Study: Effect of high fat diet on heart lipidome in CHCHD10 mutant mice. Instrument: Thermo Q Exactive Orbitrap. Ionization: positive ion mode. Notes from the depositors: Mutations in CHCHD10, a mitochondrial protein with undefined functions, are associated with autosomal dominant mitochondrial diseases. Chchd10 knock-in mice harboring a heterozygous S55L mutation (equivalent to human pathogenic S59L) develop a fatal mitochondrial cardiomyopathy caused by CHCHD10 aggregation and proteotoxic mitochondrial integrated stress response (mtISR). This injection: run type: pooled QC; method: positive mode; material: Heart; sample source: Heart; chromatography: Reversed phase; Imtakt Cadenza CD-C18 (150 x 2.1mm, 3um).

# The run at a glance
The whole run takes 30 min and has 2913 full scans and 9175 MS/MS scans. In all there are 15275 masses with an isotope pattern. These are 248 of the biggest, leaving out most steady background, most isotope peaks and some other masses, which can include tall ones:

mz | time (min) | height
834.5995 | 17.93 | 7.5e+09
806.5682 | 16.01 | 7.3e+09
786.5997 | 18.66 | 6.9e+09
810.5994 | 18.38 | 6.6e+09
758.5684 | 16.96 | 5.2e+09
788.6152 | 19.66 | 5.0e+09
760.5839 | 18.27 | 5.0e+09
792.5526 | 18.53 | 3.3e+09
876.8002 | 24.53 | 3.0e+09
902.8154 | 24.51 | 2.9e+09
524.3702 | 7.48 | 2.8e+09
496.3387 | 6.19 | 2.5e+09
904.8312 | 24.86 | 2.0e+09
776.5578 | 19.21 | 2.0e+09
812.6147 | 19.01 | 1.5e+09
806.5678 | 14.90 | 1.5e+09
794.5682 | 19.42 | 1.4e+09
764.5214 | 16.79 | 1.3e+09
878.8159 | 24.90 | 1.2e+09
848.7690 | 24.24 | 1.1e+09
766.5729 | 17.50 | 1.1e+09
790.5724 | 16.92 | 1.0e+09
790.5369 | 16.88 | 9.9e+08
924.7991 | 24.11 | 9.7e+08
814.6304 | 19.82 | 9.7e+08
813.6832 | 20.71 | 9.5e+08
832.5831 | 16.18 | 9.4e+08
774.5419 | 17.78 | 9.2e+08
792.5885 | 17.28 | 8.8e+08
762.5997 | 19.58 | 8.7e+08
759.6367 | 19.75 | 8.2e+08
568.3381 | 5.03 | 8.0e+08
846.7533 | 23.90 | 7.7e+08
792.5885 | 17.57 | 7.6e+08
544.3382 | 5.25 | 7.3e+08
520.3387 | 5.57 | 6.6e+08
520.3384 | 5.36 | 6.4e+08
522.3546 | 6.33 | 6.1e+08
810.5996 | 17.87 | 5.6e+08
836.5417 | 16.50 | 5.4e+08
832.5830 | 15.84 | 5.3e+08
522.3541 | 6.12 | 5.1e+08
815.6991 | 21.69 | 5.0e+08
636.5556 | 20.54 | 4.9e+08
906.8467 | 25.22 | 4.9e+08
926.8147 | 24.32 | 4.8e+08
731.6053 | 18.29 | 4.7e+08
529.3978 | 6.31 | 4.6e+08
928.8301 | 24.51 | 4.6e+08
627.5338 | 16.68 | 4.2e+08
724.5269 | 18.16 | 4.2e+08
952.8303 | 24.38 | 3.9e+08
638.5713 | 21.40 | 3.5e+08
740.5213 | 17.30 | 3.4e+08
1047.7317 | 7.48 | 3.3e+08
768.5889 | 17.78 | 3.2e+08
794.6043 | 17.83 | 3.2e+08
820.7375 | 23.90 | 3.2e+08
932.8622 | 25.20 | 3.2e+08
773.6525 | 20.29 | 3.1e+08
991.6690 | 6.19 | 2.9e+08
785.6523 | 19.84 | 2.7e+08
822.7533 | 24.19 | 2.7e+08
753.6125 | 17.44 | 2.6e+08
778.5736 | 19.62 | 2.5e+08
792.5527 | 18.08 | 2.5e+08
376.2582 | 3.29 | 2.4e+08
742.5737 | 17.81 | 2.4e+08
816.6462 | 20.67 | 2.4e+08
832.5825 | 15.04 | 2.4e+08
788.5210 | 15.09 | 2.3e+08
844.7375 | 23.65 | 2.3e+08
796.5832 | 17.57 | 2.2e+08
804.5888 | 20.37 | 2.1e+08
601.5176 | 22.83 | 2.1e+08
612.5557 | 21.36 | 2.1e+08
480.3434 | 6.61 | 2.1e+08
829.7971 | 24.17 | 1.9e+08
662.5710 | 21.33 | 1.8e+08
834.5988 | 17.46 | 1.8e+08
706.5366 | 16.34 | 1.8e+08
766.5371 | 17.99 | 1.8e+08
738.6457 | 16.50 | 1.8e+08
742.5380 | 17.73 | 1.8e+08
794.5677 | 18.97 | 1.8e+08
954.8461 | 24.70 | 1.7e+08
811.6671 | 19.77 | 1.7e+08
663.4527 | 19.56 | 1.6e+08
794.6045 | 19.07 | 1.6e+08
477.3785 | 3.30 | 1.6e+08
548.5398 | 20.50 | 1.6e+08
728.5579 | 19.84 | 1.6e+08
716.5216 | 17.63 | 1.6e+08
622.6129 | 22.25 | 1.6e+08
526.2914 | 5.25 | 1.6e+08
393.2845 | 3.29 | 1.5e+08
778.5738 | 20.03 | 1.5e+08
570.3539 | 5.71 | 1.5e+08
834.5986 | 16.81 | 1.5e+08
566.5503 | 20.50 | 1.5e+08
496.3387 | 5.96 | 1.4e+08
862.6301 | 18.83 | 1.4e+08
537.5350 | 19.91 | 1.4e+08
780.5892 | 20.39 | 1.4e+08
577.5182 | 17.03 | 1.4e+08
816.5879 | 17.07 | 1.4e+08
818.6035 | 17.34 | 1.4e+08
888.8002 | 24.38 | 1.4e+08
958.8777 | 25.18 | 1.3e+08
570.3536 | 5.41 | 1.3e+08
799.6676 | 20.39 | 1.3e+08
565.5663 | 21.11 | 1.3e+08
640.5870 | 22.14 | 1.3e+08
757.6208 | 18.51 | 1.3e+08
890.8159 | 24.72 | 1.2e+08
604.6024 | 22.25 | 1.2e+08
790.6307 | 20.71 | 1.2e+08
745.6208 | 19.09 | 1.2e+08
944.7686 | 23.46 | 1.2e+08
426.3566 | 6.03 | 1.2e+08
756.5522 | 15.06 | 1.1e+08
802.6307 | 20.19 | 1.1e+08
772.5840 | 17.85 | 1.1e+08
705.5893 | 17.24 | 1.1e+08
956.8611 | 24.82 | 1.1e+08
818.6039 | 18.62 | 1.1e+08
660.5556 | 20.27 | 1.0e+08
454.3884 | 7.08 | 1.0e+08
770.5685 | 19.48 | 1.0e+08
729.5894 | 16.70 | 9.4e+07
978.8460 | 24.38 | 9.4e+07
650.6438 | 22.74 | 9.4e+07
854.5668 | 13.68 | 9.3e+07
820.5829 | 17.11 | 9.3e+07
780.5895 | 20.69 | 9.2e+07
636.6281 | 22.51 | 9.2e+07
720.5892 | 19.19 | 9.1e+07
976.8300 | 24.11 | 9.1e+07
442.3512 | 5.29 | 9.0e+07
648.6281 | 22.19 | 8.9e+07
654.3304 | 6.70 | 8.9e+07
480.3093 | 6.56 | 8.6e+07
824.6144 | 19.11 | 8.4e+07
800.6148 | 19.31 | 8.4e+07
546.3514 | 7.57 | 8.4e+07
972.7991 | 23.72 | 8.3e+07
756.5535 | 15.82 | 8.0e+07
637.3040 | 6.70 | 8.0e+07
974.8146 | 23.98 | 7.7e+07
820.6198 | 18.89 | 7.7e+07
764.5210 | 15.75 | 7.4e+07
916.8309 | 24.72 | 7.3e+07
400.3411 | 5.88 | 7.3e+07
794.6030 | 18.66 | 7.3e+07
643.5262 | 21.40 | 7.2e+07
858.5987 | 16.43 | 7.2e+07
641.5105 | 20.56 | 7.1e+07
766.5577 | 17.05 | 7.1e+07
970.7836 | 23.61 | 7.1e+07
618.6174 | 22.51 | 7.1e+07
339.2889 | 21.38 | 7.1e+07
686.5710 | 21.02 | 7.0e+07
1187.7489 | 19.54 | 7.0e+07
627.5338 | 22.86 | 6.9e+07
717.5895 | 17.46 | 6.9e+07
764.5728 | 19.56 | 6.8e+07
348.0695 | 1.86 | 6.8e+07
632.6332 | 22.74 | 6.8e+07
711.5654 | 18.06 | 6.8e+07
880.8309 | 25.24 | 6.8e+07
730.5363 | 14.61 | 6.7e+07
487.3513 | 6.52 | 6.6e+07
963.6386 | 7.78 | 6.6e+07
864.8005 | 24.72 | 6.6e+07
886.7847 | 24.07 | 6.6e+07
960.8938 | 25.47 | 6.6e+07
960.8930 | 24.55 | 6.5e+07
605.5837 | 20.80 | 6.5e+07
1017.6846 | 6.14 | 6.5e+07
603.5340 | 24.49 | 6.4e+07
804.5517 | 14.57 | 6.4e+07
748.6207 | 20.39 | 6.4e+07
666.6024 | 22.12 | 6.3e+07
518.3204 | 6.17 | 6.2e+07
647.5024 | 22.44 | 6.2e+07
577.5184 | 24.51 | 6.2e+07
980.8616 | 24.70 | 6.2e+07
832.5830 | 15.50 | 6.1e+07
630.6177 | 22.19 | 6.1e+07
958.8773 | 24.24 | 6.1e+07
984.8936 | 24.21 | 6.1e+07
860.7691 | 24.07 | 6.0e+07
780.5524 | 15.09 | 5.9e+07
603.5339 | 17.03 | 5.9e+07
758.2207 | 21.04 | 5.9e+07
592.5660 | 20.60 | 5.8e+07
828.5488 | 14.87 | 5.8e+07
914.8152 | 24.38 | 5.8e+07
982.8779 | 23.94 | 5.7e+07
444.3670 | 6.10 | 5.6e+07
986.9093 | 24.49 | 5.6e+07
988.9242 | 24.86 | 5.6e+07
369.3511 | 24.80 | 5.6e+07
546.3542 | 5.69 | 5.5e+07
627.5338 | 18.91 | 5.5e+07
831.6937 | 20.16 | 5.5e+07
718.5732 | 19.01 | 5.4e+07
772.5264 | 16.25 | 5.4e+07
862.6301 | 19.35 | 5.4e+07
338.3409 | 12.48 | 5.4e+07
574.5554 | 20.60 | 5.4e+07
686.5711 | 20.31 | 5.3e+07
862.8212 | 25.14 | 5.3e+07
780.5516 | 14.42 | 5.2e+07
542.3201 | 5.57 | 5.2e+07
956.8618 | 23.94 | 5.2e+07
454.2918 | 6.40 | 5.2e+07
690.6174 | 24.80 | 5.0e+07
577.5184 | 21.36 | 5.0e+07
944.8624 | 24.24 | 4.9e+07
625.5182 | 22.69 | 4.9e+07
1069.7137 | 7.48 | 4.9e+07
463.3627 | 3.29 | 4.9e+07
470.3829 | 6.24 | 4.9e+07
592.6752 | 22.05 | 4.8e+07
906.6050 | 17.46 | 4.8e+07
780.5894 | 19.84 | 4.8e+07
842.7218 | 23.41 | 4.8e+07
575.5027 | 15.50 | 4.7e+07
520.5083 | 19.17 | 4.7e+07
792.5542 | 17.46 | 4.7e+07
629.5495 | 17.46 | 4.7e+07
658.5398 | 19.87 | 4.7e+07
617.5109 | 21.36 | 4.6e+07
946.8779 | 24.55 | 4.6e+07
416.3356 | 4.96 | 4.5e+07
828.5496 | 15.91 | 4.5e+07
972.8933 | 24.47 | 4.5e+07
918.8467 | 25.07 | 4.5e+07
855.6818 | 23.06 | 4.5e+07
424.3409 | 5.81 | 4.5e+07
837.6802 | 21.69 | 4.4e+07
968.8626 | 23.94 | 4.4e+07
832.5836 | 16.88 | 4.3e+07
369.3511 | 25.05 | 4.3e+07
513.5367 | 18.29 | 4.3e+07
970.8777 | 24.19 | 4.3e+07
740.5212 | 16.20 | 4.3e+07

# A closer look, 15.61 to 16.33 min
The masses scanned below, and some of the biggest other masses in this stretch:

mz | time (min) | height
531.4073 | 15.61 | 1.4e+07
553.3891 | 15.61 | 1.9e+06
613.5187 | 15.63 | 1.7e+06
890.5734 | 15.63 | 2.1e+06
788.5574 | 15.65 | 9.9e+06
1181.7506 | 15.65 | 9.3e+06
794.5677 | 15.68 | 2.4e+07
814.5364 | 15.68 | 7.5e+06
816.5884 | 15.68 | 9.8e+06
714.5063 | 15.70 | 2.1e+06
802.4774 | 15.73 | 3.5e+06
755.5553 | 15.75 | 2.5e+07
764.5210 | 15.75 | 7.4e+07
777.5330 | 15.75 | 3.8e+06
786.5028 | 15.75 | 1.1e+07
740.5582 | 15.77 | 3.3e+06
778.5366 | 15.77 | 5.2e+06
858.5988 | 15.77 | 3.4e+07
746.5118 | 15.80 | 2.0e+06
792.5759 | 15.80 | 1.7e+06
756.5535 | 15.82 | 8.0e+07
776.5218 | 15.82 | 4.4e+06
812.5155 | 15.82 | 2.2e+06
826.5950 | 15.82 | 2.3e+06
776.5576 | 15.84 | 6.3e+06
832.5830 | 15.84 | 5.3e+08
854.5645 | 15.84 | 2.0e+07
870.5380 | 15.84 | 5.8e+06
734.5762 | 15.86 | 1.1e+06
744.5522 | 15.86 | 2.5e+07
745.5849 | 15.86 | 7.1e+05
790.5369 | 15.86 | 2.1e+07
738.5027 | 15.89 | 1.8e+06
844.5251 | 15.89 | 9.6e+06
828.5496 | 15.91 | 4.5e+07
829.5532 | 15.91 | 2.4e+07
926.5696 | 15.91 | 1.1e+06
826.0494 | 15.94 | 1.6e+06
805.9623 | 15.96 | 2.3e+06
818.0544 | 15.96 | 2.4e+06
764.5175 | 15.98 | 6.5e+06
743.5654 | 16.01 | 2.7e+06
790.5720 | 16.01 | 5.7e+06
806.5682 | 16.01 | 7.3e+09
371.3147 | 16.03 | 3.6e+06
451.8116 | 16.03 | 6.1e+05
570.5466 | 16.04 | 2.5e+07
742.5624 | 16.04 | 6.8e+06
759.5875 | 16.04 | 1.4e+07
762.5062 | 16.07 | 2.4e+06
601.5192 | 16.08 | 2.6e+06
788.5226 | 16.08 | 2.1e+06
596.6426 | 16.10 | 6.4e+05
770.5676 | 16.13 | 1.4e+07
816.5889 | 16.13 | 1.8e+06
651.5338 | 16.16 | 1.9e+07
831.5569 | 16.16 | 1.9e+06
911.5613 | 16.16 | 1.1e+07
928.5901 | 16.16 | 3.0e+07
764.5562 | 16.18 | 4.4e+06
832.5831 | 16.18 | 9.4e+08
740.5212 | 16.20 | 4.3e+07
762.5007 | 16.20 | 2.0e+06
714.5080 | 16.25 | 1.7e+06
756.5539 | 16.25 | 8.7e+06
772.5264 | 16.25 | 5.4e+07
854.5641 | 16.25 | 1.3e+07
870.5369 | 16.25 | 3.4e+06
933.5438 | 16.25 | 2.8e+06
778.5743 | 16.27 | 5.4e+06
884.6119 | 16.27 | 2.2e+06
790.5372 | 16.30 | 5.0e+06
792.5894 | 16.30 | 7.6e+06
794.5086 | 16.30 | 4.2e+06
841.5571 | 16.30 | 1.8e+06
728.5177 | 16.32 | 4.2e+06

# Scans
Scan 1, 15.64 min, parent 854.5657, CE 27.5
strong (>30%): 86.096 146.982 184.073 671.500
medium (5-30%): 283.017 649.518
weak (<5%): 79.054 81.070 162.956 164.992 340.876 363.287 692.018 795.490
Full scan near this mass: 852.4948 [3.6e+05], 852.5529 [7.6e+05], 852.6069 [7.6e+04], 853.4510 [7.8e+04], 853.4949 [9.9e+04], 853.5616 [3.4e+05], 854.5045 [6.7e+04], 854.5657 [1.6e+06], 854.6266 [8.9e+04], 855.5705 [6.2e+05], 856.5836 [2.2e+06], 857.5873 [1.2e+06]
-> Ion formula C48H82NNaO8P+; adduct and structure open. Estimated probability 0.94. Class: Glycerophospholipids.
Peaks:
86.096 = C5H12N+
146.982 = C2H5NaO4P+
795.490 = C45H73NaO8P+ (loss of C3H9N)

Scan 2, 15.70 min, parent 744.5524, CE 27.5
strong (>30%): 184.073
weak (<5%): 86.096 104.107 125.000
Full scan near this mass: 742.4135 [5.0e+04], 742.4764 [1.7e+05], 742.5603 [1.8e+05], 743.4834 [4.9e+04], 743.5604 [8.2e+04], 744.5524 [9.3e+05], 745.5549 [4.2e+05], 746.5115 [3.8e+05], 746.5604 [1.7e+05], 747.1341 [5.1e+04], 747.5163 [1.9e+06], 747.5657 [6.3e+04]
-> C41H79NO8P+; most likely C41H78NO8P as [M+H]+. No structure assigned. Estimated probability 1.00. Class: Glycerophospholipids.

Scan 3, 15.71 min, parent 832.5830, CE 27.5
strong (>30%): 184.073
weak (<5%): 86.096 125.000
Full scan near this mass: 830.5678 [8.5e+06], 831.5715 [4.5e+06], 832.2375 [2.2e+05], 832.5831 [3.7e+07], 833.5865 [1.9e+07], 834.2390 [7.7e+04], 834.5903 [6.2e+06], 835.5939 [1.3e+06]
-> Elutes with scan 1, and the two masses fit one molecule, C48H82NO8P, as [M+Na]+ there and [M+H]+ here. So this ion is probably C48H83NO8P+.
Peaks:
86.096 = C5H12N+

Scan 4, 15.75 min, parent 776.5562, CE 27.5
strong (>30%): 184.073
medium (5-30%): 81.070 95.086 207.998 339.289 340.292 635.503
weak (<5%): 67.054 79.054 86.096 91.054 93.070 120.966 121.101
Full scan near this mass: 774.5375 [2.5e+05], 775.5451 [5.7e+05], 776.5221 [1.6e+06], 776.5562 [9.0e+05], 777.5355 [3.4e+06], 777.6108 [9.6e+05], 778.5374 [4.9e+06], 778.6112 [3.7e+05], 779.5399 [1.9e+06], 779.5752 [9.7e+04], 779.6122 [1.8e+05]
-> Fragments with one fitting formula: 95.086 C7H11+, 81.070 C6H9+. No confident formula. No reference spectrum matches. The spectrum may be mixed.

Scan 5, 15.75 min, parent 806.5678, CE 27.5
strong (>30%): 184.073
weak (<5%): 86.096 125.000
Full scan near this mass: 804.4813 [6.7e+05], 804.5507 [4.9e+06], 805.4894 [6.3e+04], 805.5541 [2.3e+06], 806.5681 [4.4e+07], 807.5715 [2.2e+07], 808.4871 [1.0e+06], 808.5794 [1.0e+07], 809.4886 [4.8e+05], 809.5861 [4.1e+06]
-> [M+H]+ of PC 38:6, C46H80NO8P. Estimated probability 0.96.

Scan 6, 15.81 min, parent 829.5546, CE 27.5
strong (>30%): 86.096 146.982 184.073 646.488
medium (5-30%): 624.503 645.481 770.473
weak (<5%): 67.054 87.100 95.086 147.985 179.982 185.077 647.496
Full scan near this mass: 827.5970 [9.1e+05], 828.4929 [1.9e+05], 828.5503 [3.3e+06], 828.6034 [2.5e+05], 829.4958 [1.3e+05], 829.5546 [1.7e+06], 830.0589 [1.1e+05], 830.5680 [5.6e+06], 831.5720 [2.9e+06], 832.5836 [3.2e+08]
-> Tentative composition C46H80NNaO8P+. Estimated probability 0.80. Class: Glycerophospholipids. The selected precursor is its M+1 isotope peak.

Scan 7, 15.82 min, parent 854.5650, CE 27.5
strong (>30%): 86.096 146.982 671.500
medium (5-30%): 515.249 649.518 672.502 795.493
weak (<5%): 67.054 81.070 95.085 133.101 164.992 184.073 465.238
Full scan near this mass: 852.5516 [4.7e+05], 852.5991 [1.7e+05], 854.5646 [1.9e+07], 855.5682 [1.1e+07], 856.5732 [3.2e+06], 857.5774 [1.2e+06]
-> Elutes with scan 3, and together they fit one molecule, C48H82NO8P, as [M+H]+ there and [M+Na]+ here. So this ion is probably C48H82NNaO8P+.
Peaks:
86.096 = C5H12N+
146.982 = C2H5NaO4P+
795.493 = C45H73NaO8P+ (loss of C3H9N)

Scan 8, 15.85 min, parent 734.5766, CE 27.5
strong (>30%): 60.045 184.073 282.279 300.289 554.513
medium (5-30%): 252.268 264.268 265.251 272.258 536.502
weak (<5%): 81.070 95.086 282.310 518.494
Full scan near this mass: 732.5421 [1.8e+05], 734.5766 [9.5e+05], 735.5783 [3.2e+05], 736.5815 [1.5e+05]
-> C40H79NO10, [M+H]+: HexCer 34:0;O4 or an isomer (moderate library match). Belongs to hexosylceramide.
Peaks:
264.268 = C18H34N+
272.258 = C16H34NO2+
282.279 = C18H36NO+
300.289 = C18H38NO2+
536.502 = C34H66NO3+ (loss of C6H14O7)
554.513 = C34H68NO4+ (loss of C6H12O6)

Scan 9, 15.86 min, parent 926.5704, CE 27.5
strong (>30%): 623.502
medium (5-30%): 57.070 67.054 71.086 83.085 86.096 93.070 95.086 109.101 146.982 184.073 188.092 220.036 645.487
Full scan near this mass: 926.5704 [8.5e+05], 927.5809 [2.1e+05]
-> C49H85NO13P+; most likely C49H84NO13P as [M+H]+. No structure assigned. Estimated probability 0.91. Class: Glycerophospholipids.
Peaks:
57.070 = C4H9+
67.054 = C5H7+
71.086 = C5H11+
83.085 = C6H11+
86.096 = C5H12N+
93.070 = C7H9+
95.086 = C7H11+
109.101 = C8H13+
188.092 = C8H14NO4+
220.036 = C7H11NO5P+
645.487 = C36H70O7P+
Possible structures for C49H84NO13P [M+H]+ (probability):
CCC=CCC=CCC=CCC=CCC=CCC=CCCC(=O)OC(COC(=O)CCCCCCCCCCCCCCC)COP(=O)(O)OCCNCC1(O)OCC(O)C(O)C1O (0.47)
not listed (0.53)

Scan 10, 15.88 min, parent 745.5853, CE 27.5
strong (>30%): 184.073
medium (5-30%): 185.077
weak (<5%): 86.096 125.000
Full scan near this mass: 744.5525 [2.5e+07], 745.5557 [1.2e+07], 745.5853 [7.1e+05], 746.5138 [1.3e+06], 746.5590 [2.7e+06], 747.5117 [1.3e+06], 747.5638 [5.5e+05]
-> C41H82N2O7P+; most likely C41H81N2O7P as [M+H]+. No structure assigned. Estimated probability 0.79. The spectrum may be mixed.

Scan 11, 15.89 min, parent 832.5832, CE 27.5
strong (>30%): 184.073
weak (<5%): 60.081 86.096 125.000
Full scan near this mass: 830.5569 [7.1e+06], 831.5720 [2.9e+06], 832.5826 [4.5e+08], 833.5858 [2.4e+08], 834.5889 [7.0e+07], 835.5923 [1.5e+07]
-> This mass peaks at the same time as that of scan 1, and the two masses fit one molecule, C48H82NO8P, as [M+Na]+ there and [M+H]+ here. So this ion is probably C48H83NO8P+.
Peaks:
86.096 = C5H12N+

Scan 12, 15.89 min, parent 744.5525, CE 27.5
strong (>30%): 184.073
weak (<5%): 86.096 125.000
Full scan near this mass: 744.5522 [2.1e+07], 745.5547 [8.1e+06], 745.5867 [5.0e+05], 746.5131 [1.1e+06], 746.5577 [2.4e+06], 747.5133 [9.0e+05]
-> C41H79NO8P+; most likely C41H78NO8P as [M+H]+. No structure assigned. Estimated probability 1.00. Class: Glycerophospholipids.

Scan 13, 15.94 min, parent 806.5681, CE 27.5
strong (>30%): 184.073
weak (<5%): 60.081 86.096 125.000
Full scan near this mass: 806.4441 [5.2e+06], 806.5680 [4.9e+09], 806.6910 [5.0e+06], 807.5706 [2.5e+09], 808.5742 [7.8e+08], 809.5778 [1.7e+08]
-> [M+H]+ of PC 38:6, C46H80NO8P. Estimated probability 0.97.
Peaks:
86.096 = C5H12N+

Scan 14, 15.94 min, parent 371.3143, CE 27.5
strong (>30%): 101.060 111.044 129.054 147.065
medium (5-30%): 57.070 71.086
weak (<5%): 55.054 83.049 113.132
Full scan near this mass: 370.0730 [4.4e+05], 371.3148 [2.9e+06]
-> Neutral formula C22H42O4 ([M+H]+); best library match Di(2-ethylhexyl) adipate, SMILES CCCCC(CC)COC(=O)CCCCC(=O)OCC(CC)CCCC. Stereochemistry is not determined. Compound class: Lipids and lipid-like molecules / Fatty Acyls.
Peaks:
55.054 = C4H7+
57.070 = C4H9+ (*CCCC)
71.086 = C5H11+
101.060 = C5H9O2+
111.044 = C6H7O2+
129.054 = C6H9O3+
147.065 = C6H11O4+

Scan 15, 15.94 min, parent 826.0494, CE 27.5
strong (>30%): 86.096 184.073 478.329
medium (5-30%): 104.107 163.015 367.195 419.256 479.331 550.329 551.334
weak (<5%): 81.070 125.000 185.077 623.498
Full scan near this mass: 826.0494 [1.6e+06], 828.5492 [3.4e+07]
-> Fragments with one fitting formula: 104.107 C5H14NO+, 86.096 C5H12N+. No confident formula. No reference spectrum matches.

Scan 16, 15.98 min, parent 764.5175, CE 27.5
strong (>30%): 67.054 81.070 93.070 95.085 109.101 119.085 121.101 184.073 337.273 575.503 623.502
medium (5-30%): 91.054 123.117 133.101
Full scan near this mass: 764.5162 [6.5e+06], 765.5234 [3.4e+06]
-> Ion formula C43H75NO8P+; adduct and structure open. Estimated probability 1.00. Class: Glycerophospholipids.
Peaks:
67.054 = C5H7+
81.070 = C6H9+
91.054 = C7H7+
93.070 = C7H9+
95.085 = C7H11+
109.101 = C8H13+
119.085 = C9H11+
121.101 = C9H13+
123.117 = C9H15+
133.101 = C10H13+
337.273 = C21H37O3+
575.503 = C37H67O4+ (loss of C6H8NO4P)
623.502 = C41H67O4+ (loss of C2H8NO4P)

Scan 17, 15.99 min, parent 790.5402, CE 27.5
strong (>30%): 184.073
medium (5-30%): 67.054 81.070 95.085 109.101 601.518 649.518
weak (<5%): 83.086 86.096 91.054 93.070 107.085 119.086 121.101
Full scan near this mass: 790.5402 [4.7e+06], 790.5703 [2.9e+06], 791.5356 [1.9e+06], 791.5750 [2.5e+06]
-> Ion formula C45H77NO8P+; adduct and structure open. Estimated probability 0.97. Class: Glycerophospholipids.
Peaks:
67.054 = C5H7+
81.070 = C6H9+
86.096 = C5H12N+
91.054 = C7H7+
93.070 = C7H9+
95.085 = C7H11+
109.101 = C8H13+
601.518 = C39H69O4+ (loss of C6H8NO4P)
649.518 = C43H69O4+ (loss of C2H8NO4P)

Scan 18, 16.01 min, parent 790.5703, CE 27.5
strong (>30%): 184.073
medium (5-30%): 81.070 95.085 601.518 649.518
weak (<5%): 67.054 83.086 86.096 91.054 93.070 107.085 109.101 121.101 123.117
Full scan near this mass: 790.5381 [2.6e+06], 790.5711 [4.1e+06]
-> Level 3: PC O-38:7 | C46H80NO7P | [M+H]+.
Peaks:
67.054 = C5H7+
81.070 = C6H9+
86.096 = C5H12N+
95.085 = C7H11+
601.518 = C39H69O4+ (loss of C7H12NO3P)

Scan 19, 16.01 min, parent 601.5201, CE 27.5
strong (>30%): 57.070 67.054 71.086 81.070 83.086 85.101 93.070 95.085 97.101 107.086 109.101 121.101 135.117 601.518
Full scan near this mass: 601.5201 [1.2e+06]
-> Tentative composition C39H69O4+.
Peaks:
57.070 = C4H9+
67.054 = C5H7+
71.086 = C5H11+
81.070 = C6H9+
83.086 = C6H11+
85.101 = C6H13+
93.070 = C7H9+
95.085 = C7H11+
97.101 = C7H13+
107.086 = C8H11+
109.101 = C8H13+
121.101 = C9H13+
135.117 = C10H15+
601.518 = C39H69O4+ (precursor)

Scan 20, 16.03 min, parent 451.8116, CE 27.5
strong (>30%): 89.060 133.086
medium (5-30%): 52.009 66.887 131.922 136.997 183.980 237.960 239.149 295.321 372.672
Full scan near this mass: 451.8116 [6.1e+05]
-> Fragments with one fitting formula: 133.086 C6H13O3+, 89.060 C4H9O2+. No confident formula. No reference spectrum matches.

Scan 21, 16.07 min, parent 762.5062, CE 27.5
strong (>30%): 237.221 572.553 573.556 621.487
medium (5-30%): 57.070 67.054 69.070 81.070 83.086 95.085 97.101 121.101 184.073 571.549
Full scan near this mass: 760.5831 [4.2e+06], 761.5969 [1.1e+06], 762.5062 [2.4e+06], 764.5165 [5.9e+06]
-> Ion formula C43H73NO8P+; adduct and structure open. Estimated probability 0.99. Class: Glycerophospholipids.
Peaks:
57.070 = C4H9+
67.054 = C5H7+
69.070 = C5H9+
81.070 = C6H9+
83.086 = C6H11+
95.085 = C7H11+
97.101 = C7H13+
121.101 = C9H13+
237.221 = C16H29O+
621.487 = C41H65O4+ (loss of C2H8NO4P)

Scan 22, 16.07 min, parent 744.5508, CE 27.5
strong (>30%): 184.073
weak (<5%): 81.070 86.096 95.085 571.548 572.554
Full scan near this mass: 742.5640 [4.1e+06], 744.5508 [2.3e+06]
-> Ion formula C41H79NO8P+; adduct and structure open. Estimated probability 0.99. Class: Glycerophospholipids.

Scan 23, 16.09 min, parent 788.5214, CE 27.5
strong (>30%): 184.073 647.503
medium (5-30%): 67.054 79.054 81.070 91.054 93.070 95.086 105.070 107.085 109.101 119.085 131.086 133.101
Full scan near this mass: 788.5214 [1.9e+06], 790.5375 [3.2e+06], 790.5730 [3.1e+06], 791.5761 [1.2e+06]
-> Ion formula C45H75NO8P+; adduct and structure open. Estimated probability 1.00. Class: Glycerophospholipids.
Peaks:
67.054 = C5H7+
79.054 = C6H7+
81.070 = C6H9+
91.054 = C7H7+
93.070 = C7H9+
95.086 = C7H11+
105.070 = C8H9+
107.085 = C8H11+
109.101 = C8H13+
119.085 = C9H11+
131.086 = C10H11+
133.101 = C10H13+
647.503 = C43H67O4+ (loss of C2H8NO4P)

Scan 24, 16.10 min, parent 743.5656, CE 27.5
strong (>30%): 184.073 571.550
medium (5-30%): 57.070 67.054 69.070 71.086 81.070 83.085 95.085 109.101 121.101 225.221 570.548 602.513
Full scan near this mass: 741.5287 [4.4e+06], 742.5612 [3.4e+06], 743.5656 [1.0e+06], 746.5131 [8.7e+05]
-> Fragments with one fitting formula: 121.101 C9H13+, 109.101 C8H13+, 95.085 C7H11+, 83.085 C6H11+, 81.070 C6H9+, 71.086 C5H11+, 69.070 C5H9+, 67.054 C5H7+, 57.070 C4H9+. No confident formula. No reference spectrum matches.

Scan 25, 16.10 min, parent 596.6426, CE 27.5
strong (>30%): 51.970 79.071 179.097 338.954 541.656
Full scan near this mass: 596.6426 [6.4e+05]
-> Likely inorganic or metal-containing ion. Estimated probability 0.65.

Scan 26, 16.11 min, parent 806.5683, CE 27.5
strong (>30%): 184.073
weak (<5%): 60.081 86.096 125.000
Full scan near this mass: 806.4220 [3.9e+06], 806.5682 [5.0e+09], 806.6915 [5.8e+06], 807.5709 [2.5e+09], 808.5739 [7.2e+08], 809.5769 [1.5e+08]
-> [M+H]+ of PC 38:6, C46H80NO8P. Estimated probability 0.97.
Peaks:
86.096 = C5H12N+

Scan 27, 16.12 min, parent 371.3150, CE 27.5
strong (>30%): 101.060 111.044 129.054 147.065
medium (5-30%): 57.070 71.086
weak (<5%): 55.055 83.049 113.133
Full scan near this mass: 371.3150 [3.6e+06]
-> Di(2-ethylhexyl) adipate, C22H42O4, [M+H]+, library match (level 2). SMILES CCCCC(CC)COC(=O)CCCCC(=O)OCC(CC)CCCC. Class: Lipids and lipid-like molecules / Fatty Acyls.
Peaks:
55.055 = C4H7+
57.070 = C4H9+ (*CCCC)
71.086 = C5H11+
101.060 = C5H9O2+
111.044 = C6H7O2+
129.054 = C6H9O3+
147.065 = C6H11O4+

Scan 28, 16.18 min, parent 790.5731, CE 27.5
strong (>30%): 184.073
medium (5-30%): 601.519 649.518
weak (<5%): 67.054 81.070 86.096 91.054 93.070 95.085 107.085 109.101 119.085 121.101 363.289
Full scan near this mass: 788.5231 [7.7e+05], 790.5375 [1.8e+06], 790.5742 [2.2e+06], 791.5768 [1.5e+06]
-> Level 3: PC O-38:7 | C46H80NO7P | [M+H]+.
Peaks:
81.070 = C6H9+
86.096 = C5H12N+
95.085 = C7H11+
601.519 = C39H69O4+ (loss of C7H12NO3P)

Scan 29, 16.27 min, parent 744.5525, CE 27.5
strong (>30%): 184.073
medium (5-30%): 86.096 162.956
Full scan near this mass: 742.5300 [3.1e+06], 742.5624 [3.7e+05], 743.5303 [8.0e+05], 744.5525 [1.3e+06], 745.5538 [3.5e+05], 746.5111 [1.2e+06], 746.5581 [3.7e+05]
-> C41H79NO8P+; most likely C41H78NO8P as [M+H]+. No structure assigned. Estimated probability 1.00. Class: Glycerophospholipids.
Peaks:
86.096 = C5H12N+

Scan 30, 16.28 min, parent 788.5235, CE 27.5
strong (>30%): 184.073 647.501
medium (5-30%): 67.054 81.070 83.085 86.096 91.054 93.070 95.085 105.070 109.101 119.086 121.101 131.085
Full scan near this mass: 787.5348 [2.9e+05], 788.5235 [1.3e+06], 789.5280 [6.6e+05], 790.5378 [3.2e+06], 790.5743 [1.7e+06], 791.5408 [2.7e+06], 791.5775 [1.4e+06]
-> Ion formula C45H75NO8P+; adduct and structure open. Estimated probability 1.00. Class: Glycerophospholipids.
Peaks:
67.054 = C5H7+
81.070 = C6H9+
83.085 = C6H11+
86.096 = C5H12N+
91.054 = C7H7+
93.070 = C7H9+
95.085 = C7H11+
105.070 = C8H9+
109.101 = C8H13+
119.086 = C9H11+
121.101 = C9H13+
131.085 = C10H11+

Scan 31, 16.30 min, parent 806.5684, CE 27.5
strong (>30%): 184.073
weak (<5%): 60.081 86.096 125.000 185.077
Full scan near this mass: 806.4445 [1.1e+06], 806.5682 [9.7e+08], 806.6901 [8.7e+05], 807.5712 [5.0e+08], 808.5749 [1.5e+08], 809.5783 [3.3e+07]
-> Level 3: PC 38:6 | C46H80NO8P | [M+H]+. Only the total of carbons and double bonds is known.

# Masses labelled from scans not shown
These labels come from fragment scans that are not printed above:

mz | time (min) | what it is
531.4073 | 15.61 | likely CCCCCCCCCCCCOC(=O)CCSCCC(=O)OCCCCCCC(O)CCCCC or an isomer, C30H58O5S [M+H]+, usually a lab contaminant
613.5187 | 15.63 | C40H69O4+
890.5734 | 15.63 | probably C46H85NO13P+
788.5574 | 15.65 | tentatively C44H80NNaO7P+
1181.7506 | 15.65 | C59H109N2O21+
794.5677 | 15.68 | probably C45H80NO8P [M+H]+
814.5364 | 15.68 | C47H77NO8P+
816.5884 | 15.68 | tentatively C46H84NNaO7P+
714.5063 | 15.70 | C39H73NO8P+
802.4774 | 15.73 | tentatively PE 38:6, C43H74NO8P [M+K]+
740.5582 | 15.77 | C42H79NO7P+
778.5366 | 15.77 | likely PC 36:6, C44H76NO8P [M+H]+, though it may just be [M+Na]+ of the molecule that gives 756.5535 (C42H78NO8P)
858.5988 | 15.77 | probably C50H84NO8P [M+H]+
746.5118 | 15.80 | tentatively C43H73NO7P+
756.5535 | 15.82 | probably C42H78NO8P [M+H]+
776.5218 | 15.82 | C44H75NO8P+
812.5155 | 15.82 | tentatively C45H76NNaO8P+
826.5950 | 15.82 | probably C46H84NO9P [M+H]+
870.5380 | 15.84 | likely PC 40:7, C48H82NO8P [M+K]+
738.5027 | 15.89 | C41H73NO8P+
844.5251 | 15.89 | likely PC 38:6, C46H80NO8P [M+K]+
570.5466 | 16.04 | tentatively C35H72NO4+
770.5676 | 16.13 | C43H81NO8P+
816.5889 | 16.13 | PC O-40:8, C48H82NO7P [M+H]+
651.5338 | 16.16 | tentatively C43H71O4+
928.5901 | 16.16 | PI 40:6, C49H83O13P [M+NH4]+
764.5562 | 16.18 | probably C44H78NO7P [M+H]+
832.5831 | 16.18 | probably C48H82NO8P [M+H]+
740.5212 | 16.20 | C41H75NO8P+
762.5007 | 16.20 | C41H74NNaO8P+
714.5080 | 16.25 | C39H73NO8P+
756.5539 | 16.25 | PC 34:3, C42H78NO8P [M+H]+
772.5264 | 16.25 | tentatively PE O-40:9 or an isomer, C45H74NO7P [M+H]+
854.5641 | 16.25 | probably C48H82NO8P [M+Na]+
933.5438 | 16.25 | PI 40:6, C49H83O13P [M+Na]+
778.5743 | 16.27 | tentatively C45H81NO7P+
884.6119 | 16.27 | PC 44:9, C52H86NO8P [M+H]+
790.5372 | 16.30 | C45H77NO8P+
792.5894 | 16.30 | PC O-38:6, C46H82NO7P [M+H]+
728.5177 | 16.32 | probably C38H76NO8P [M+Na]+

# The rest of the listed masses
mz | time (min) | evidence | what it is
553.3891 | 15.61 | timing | probably [M+Na]+ of the molecule that gives 531.4073 (likely CCCCCCCCCCCCOC(=O)CCSCCC(=O)OCCCCCCC(O)CCCCC or an isomer), usually a lab contaminant
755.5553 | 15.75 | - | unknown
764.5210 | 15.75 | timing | probably [M+H]+ of the molecule that gives 802.4774 (tentatively PE 38:6)
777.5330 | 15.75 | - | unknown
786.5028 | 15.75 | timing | probably [M+Na]+ of the molecule that gives 802.4774 (tentatively PE 38:6)
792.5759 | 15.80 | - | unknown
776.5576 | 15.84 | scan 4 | unknown
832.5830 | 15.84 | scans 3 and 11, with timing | probably [M+H]+ of the molecule that gives 870.5380 (likely PC 40:7)
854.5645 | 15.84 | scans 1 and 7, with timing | probably [M+Na]+ of the molecule that gives 870.5380 (likely PC 40:7)
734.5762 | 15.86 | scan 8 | tentatively HexCer 34:0;O4 or an isomer, C40H79NO10 [M+H]+
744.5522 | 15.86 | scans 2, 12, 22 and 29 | probably C41H78NO8P [M+H]+
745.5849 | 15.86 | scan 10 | probably C41H81N2O7P [M+H]+ (the spectrum may be mixed)
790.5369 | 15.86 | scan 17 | C45H77NO8P+
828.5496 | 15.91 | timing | probably [M+Na]+ of the molecule that gives 844.5251 (likely PC 38:6)
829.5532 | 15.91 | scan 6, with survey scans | probably an isotope peak of 828.5496
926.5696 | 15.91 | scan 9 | probably C49H84NO13P [M+H]+
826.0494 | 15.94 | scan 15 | unknown
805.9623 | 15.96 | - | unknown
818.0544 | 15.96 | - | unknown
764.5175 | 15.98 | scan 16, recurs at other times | C43H75NO8P+ (perhaps background, or a peak's tail)
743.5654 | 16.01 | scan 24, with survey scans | probably an isotope peak of 742.5624
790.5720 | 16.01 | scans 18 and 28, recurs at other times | PC O-38:7, C46H80NO7P [M+H]+ (perhaps background, or a peak's tail)
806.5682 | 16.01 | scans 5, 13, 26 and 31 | PC 38:6, C46H80NO8P [M+H]+
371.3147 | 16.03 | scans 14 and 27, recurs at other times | putatively Di(2-ethylhexyl) adipate, C22H42O4 [M+H]+, usually a lab contaminant (perhaps background, or a peak's tail)
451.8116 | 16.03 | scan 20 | unknown
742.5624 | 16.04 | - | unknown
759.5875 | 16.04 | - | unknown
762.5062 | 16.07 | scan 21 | C43H73NO8P+
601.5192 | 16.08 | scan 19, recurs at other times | tentatively C39H69O4+ (perhaps background, or a peak's tail)
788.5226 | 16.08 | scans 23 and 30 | C45H75NO8P+
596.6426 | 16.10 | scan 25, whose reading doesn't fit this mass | unknown
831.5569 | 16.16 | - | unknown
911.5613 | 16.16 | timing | probably [M+H]+ of the molecule that gives 928.5901 (PI 40:6)
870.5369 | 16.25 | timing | probably [M+K]+ of the molecule that gives 854.5641 (C48H82NO8P)
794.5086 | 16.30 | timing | probably [M+K]+ of the molecule that gives 756.5539 (PC 34:3)
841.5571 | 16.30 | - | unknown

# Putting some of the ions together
- At 15.61 min, 2 masses probably come from one molecule, likely CCCCCCCCCCCCOC(=O)CCSCCC(=O)OCCCCCCC(O)CCCCC or an isomer (C30H58O5S), usually a lab contaminant: 531.4073 [M+H]+ and 553.3891 [M+Na]+.
- At 15.73 min, 3 masses probably come from one molecule, tentatively PE 38:6 (C43H74NO8P): 802.4774 [M+K]+, 764.5210 [M+H]+ and 786.5028 [M+Na]+.
- At 15.84 min, 3 masses probably come from one molecule, likely PC 40:7 (C48H82NO8P): 870.5380 [M+K]+, 832.5830 [M+H]+ and 854.5645 [M+Na]+.
- At 15.89 min, 2 masses probably come from one molecule, likely PC 38:6 (C46H80NO8P): 844.5251 [M+K]+ and 828.5496 [M+Na]+.
- At 16.16 min, 2 masses probably come from one molecule, PI 40:6 (C49H83O13P): 928.5901 [M+NH4]+ and 911.5613 [M+H]+.
- At 16.25 min, 2 masses probably come from one molecule, PC 34:3 (C42H78NO8P): 756.5539 [M+H]+ and 794.5086 [M+K]+.
- At 16.25 min, 2 masses probably come from one molecule, C48H82NO8P: 854.5641 [M+Na]+ and 870.5369 [M+K]+.